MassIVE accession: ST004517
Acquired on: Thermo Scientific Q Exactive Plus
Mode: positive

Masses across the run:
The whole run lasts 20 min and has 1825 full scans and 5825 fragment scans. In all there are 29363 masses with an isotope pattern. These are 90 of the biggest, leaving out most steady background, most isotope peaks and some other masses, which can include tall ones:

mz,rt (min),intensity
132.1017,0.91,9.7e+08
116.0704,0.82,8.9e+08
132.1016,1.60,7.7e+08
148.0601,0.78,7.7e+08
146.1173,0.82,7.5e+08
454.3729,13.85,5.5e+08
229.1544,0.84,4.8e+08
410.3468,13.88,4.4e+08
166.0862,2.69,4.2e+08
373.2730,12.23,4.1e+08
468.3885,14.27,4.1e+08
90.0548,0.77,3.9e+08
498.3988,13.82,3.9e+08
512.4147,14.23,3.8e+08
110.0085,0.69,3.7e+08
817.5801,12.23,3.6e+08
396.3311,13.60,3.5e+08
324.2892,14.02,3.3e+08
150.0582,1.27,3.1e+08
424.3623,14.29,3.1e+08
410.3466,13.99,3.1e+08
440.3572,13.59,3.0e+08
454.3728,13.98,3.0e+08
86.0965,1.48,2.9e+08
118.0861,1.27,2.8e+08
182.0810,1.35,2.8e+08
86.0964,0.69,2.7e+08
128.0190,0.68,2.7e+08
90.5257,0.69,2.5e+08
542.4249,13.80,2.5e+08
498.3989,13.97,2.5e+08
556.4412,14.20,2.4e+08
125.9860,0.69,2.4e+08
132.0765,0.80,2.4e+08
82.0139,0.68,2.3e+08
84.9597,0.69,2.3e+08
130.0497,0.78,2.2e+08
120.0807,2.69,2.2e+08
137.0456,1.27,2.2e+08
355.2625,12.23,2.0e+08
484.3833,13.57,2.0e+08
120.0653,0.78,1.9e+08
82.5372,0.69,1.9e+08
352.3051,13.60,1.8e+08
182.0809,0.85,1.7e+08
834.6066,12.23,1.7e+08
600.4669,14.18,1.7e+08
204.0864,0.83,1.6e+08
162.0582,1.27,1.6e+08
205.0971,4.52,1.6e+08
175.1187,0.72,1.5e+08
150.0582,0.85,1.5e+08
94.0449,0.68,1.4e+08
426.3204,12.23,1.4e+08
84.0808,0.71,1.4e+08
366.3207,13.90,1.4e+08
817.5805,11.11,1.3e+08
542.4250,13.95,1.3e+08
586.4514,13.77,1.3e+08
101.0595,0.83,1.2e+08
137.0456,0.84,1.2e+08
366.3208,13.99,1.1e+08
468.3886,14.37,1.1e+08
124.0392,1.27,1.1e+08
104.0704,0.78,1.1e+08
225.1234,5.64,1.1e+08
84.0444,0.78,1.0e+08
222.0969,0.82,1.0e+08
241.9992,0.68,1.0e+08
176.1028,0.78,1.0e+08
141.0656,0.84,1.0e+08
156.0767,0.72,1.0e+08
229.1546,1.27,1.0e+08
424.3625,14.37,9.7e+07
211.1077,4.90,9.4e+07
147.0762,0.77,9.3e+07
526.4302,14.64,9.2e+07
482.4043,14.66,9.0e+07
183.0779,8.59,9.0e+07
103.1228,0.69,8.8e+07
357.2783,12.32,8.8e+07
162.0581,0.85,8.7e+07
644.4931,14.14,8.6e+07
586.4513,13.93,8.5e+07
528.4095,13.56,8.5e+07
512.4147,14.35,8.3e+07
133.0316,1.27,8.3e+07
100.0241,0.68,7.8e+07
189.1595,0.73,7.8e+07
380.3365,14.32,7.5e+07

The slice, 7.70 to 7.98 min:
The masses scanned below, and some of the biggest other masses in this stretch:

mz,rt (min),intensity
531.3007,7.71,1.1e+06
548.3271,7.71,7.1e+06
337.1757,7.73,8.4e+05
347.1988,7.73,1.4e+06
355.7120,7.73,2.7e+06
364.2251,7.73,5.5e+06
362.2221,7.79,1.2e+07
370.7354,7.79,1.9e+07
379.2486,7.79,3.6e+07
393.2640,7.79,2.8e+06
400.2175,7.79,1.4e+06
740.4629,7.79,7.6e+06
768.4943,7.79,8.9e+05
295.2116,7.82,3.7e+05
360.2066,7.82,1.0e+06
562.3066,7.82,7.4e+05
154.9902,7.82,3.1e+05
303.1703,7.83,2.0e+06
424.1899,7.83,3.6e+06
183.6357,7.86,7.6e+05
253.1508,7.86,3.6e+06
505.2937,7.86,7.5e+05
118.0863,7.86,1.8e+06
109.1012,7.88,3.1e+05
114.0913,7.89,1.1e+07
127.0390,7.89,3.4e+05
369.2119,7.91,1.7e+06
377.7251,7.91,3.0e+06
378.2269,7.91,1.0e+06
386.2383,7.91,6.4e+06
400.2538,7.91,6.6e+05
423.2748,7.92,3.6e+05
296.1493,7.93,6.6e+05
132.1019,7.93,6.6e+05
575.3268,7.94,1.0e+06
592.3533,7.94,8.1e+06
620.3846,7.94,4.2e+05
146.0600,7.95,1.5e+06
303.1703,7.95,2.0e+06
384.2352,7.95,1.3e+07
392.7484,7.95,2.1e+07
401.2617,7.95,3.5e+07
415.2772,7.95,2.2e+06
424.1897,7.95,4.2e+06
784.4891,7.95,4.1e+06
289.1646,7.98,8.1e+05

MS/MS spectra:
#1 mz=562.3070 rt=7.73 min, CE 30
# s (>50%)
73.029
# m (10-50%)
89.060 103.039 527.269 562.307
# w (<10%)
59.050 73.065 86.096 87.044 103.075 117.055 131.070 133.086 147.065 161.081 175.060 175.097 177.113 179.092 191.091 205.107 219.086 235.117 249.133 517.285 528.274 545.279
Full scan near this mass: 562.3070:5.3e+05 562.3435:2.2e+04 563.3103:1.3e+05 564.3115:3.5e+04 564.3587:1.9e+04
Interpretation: C23H48NO14+; most likely C23H44O14 as [M+NH4]+. No structure assigned. (p = 0.86).
Fragment ions:
- 73.029 C3H5O2+
- 87.044 C4H7O2+
- 89.060 C4H9O2+
- 103.039 C4H7O3+
- 147.065 C6H11O4+
- 191.091 C8H15O5+
- 205.107 C9H17O5+
- 527.269 C23H43O13+ loss of H2O + NH3
- 562.307 C23H48NO14+ (precursor)
Ranked candidates for C23H44O14 [M+NH4]+:
- O=COCCOCCOCCOCCOCCOCCOCCOCCOCCOCCOCC(=O)O (in silico) (15%)
- COC(=O)COCCOCCOCCOCCOCCOCCOCCOCCOCCOCC(=O)O (6%)
- something else (79%)

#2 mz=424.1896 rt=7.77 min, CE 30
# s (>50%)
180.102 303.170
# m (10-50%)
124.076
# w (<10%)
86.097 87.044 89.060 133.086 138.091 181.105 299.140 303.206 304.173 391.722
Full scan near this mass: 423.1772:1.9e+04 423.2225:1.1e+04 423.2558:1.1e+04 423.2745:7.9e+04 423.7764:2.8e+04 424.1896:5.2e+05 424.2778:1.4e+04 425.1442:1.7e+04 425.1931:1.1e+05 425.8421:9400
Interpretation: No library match. Candidate ion formulas, none certain: C20H30N3O5S+ 0.80. The first would be C20H29N3O5S as [M+H]+. Assuming C20H30N3O5S+: fragments: 303.170 C17H23N2O3+, 180.102 C10H14NO2+, 124.076 C7H10NO+.

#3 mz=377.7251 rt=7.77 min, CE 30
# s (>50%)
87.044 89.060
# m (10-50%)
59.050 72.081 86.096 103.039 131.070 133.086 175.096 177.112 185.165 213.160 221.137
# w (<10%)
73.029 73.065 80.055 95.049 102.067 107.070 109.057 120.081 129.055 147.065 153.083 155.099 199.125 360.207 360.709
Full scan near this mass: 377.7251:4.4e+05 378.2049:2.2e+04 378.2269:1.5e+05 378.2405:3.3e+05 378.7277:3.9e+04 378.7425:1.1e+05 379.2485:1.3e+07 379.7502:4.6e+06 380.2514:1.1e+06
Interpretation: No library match. No confident formula. Small ions: 131.070 C6H11O3+, 129.055 C6H9O3+, 107.070 C4H11O3+, 103.039 C4H7O3+, 95.049 C6H7O+, 89.060 C4H9O2+, 87.044 C4H7O2+, 86.096 C5H12N+, 73.065 C4H9O+, 73.029 C3H5O2+, 72.081 C4H10N+, 59.050 C3H7O+. Often a marker: 89.060 (polyethylene glycol unit), 86.096 (leucine or isoleucine immonium); isomers are possible. The spectrum may be mixed.

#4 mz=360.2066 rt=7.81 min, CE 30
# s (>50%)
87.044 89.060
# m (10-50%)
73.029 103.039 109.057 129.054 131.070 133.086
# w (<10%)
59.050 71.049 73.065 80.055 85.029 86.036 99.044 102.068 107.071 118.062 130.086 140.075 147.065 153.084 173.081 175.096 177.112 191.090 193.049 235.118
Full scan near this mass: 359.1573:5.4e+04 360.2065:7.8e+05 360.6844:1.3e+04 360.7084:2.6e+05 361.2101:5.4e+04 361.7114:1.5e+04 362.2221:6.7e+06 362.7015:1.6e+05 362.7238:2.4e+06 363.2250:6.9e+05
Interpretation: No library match. No confident formula. Small ions: 131.070 C6H11O3+, 129.054 C6H9O3+, 103.039 C4H7O3+, 89.060 C4H9O2+, 87.044 C4H7O2+, 73.029 C3H5O2+. Often a marker: 89.060 (polyethylene glycol unit); isomers are possible.

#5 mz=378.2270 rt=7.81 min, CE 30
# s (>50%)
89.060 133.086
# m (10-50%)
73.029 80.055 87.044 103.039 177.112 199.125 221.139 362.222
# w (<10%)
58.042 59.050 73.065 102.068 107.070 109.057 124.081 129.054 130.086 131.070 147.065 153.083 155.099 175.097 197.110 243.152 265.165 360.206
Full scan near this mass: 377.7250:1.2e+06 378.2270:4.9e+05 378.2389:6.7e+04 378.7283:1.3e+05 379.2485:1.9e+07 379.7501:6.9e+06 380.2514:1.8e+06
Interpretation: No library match. Candidate ion formulas, none certain: C21H32NO5+ 0.62. Assuming C21H32NO5+: peaks explained: 175.097 C8H15O4+, 131.070 C6H11O3+, 129.054 C6H9O3+, 103.039 C4H7O3+, 87.044 C4H7O2+, 73.029 C3H5O2+. The spectrum may be mixed.

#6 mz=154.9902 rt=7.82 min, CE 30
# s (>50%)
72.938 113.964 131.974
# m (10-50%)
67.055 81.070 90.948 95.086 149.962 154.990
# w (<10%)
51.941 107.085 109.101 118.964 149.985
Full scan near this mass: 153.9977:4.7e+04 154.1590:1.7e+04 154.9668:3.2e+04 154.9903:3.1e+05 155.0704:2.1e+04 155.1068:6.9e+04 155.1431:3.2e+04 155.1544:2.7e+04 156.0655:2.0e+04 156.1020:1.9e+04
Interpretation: Likely inorganic or metal-containing ion. (p = 0.80)

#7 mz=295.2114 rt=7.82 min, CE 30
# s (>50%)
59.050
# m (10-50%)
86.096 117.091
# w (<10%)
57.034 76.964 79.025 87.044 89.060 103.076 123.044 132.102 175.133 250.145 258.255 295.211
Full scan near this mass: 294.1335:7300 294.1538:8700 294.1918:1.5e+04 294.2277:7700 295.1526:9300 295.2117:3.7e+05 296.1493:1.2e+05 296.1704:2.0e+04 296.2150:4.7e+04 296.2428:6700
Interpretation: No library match. No confident formula. Small ions: 132.102 C6H14NO2+, 117.091 C6H13O2+, 87.044 C4H7O2+, 86.096 C5H12N+, 59.050 C3H7O+. Often a marker: 86.096 (leucine or isoleucine immonium); isomers are possible.

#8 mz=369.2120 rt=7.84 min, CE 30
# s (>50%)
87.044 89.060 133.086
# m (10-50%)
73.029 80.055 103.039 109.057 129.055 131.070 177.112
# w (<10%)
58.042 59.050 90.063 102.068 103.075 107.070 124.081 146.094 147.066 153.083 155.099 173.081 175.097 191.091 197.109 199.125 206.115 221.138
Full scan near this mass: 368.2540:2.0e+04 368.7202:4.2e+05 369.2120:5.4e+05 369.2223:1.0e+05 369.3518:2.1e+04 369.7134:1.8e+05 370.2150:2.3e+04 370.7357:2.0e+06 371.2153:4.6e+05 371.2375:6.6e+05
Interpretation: Probably not a sample metabolite as such: magnesium adduct ion, MgC15H36NO5Cl+. (p = 0.52) The spectrum may be mixed.

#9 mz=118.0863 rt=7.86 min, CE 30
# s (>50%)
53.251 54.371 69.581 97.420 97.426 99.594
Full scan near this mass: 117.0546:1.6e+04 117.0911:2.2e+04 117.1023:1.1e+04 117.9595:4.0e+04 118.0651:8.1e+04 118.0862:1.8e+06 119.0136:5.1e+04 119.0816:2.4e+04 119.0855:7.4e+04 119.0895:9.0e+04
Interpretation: Ion formula probably C5H12NO2+. A better scan would help confirm this. Much of the strong signal is not assigned to this ion.

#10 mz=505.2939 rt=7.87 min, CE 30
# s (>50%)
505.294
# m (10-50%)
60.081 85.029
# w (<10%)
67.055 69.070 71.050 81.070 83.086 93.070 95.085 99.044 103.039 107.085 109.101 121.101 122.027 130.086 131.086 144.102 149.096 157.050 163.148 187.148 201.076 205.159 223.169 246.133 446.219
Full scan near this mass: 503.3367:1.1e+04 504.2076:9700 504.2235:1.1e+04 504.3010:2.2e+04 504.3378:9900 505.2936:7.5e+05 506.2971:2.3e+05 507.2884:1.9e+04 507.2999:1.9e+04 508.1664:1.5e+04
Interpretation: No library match. Candidate ion formulas, none certain: C24H45N2O7S+ 0.29. Small ions: 163.148 C12H19+, 157.050 C7H9O4+, 149.096 C10H13O+, 130.086 C6H12NO2+, 121.101 C9H13+, 107.085 C8H11+, 99.044 C5H7O2+, 93.070 C7H9+, 85.029 C4H5O2+, 81.070 C6H9+, 71.050 C4H7O+, 60.081 C3H10N+. Often a marker: 85.029 (the acylcarnitine marker); isomers are possible.

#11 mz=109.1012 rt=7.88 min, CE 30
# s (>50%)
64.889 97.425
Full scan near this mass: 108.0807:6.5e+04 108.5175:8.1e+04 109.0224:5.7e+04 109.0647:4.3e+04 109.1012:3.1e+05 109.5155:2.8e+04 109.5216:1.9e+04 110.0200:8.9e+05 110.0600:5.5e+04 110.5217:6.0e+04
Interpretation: Ion formula probably C8H13+. May be an in-source fragment. Much of the strong signal is not assigned to this ion.

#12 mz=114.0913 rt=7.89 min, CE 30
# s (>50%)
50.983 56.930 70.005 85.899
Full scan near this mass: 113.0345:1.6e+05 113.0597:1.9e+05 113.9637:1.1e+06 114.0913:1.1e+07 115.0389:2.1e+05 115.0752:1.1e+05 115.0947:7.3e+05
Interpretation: Ion formula probably C6H12NO+. Much of the strong signal is not assigned to this ion.

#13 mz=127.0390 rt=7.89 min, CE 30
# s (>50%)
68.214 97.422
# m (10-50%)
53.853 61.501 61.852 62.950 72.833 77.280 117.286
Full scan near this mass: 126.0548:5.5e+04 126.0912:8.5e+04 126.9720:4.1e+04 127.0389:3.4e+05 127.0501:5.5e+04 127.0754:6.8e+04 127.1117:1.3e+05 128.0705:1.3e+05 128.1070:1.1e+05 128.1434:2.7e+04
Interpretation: Ion formula probably C6H7O3+. A better scan would help confirm this. Much of the strong signal is not assigned to this ion.

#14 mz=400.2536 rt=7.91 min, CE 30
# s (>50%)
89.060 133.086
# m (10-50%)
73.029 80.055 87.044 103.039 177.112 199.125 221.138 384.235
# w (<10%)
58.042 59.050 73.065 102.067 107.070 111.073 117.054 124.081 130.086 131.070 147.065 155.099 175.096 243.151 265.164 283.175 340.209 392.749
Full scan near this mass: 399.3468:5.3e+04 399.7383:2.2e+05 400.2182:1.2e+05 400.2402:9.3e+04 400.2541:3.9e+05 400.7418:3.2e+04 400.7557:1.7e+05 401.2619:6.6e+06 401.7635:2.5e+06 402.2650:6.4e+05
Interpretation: Ion formula probably C17H38NO9+. The call may need more than this one scan. (p = 0.76) The spectrum may be mixed.
Fragment ions:
- 73.029 C3H5O2+
- 87.044 C4H7O2+
- 89.060 C4H9O2+
- 103.039 C4H7O3+
- 117.054 C5H9O3+
- 177.112 C8H17O4+
- 221.138 C10H21O5+
Ranked candidates:
- COCCOCCOCCOCCOCCOCCOCCC(=O)OC as [M+NH4]+ (13%)
- CCOCCOCCOCCOCCOCCOCCOCC(=O)OC as [M+NH4]+ (4%)
- COCCOCCOCCOCCOCCOCCOCCOCCON as [M+H]+ (4%)
- something else (79%)

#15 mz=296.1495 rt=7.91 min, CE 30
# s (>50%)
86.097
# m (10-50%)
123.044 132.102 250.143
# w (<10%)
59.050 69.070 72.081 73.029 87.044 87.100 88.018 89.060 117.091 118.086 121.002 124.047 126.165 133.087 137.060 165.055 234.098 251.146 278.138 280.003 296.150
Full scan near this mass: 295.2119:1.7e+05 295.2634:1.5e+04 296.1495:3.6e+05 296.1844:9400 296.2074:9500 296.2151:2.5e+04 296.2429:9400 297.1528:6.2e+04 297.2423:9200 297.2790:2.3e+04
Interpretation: Tentatively CCC(C)C(NC(=O)CCc1ccc(O)c(O)c1)C(=O)O or a related isomer (C15H21NO5, [M+H]+). (p = 0.50). Class: Carboxylic acids and derivatives.
Fragment ions:
- 59.050 C3H7O+
- 72.081 C4H10N+
- 86.097 C5H12N+
- 89.060 C4H9O2+
- 123.044 C7H7O2+
- 132.102 C6H14NO2+
- 137.060 C8H9O2+
- 250.143 C14H20NO3+ loss of CH2O2
- 296.150 C15H22NO5+ (precursor)
Ranked candidates for C15H21NO5 [M+H]+:
- CCC(C)C(NC(=O)CCc1ccc(O)c(O)c1)C(=O)O (40%)
- CC(C)CC(NC(=O)CCc1ccc(O)c(O)c1)C(=O)O (4%)
- something else (56%)

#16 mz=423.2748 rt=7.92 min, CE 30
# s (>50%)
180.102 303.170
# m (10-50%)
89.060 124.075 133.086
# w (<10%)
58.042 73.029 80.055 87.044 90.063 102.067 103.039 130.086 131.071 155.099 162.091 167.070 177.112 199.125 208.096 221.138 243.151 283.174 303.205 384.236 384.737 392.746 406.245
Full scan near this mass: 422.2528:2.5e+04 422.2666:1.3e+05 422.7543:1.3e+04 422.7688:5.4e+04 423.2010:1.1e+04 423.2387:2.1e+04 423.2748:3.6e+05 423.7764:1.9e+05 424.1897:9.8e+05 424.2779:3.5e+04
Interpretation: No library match. No confident formula. Small ions: 89.060 C4H9O2+, 87.044 C4H7O2+, 73.029 C3H5O2+. Often a marker: 89.060 (polyethylene glycol unit); isomers are possible.

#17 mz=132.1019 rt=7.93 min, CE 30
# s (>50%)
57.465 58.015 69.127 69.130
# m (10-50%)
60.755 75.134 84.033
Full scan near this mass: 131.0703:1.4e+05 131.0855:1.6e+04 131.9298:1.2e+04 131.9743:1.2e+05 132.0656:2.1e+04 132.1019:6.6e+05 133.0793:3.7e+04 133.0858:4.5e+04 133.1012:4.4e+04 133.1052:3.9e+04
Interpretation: Ion formula C6H14NO2+; adduct and structure open. A better scan would help confirm this. Much of the strong signal is not assigned to this ion.

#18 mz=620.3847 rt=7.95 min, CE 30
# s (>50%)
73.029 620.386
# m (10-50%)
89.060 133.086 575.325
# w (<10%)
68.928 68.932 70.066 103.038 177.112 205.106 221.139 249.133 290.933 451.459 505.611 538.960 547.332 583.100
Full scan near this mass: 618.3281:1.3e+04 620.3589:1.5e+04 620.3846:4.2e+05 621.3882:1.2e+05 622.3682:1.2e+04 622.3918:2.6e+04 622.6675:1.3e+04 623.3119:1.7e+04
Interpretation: C27H58NO14+; most likely C27H54O14 as [M+NH4]+. No structure assigned. (p = 0.83).
Fragment ions:
- 73.029 C3H5O2+
- 89.060 C4H9O2+
- 103.038 C4H7O3+
- 177.112 C8H17O4+
- 205.106 C9H17O5+
- 249.133 C11H21O6+
- 547.332 C24H51O13+ loss of C3H7NO
- 575.325 C25H51O14+ loss of C2H7N
- 620.386 C27H58NO14+ (precursor)
Ranked candidates for C27H54O14 [M+NH4]+:
- CCOC(=O)CCOCCOCCOCCOCCOCCOCCOCCOCCOCCOCCOCCO (33%)
- OCCOCCOCCOCCOCCOCCOCCOCCOCCOCCOCCOCCOCC1CO1 (16%)
- something else (51%)

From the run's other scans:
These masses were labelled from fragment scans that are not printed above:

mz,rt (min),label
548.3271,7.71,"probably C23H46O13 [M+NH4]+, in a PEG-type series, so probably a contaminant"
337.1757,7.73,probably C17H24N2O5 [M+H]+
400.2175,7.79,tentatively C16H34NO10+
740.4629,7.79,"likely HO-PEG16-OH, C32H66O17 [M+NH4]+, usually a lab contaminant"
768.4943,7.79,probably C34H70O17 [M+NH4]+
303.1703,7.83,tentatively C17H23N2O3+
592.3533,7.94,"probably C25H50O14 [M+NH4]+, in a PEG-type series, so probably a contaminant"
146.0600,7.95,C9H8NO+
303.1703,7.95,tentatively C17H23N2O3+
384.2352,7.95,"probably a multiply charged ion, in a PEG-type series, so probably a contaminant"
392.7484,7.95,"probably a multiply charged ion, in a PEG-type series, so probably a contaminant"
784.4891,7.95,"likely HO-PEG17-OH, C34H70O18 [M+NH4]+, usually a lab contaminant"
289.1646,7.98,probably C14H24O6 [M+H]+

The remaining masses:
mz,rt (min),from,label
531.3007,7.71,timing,"probably [M+H]+ of the molecule that gives 548.3271 (C23H46O13), in a PEG-type series, so probably a contaminant"
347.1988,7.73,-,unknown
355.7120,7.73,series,"probably an ethoxylated polymer, one of a series with steps of C2H4O"
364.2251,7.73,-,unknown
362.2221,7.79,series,"probably an ethoxylated polymer, one of a series with steps of C2H4O"
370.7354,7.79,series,"probably an ethoxylated polymer, one of a series with steps of C2H4O"
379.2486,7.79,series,"probably an ethoxylated polymer, one of a series with steps of C2H4O"
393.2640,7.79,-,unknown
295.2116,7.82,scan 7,unknown
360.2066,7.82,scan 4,unknown
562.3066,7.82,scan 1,probably C23H44O14 [M+NH4]+
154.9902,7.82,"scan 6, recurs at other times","probably an inorganic or metal-containing ion (perhaps background, or a peak's tail)"
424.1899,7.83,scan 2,unknown
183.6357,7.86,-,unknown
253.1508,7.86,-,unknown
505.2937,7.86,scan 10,unknown
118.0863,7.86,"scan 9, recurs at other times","tentatively C5H12NO2+ (the spectrum may be mixed) (perhaps background, or a peak's tail)"
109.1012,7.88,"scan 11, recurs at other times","tentatively C8H13+ (the spectrum may be mixed) (perhaps background, or a peak's tail)"
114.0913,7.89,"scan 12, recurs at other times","tentatively C6H12NO+ (the spectrum may be mixed) (perhaps background, or a peak's tail)"
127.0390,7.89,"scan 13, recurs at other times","tentatively C6H7O3+ (the spectrum may be mixed) (perhaps background, or a peak's tail)"
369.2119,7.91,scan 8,probably a magnesium adduct ion
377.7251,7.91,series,"probably an ethoxylated polymer, one of a series with steps of C2H4O"
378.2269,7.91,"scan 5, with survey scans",probably an isotope peak of 377.7251
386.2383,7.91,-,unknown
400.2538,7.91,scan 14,tentatively C17H38NO9+ (the spectrum may be mixed)
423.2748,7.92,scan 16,unknown
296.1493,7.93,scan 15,"tentatively CCC(C)C(NC(=O)CCc1ccc(O)c(O)c1)C(=O)O or an isomer, C15H21NO5 [M+H]+"
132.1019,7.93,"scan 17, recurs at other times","probably C6H14NO2+ (the spectrum may be mixed) (perhaps background, or a peak's tail)"
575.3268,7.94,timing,"probably [M+H]+ of the molecule that gives 592.3533 (C25H50O14), in a PEG-type series, so probably a contaminant"
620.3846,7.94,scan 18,probably C27H54O14 [M+NH4]+
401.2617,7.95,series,"probably an ethoxylated polymer, one of a series with steps of C2H4O"
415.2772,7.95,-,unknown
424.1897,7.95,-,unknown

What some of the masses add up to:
- At 7.71 min, 2 masses probably come from one molecule, C23H46O13, in a PEG-type series, so probably a contaminant: 548.3271 [M+NH4]+ and 531.3007 [M+H]+.
- At 7.94 min, 2 masses probably come from one molecule, C25H50O14, in a PEG-type series, so probably a contaminant: 592.3533 [M+NH4]+ and 575.3268 [M+H]+.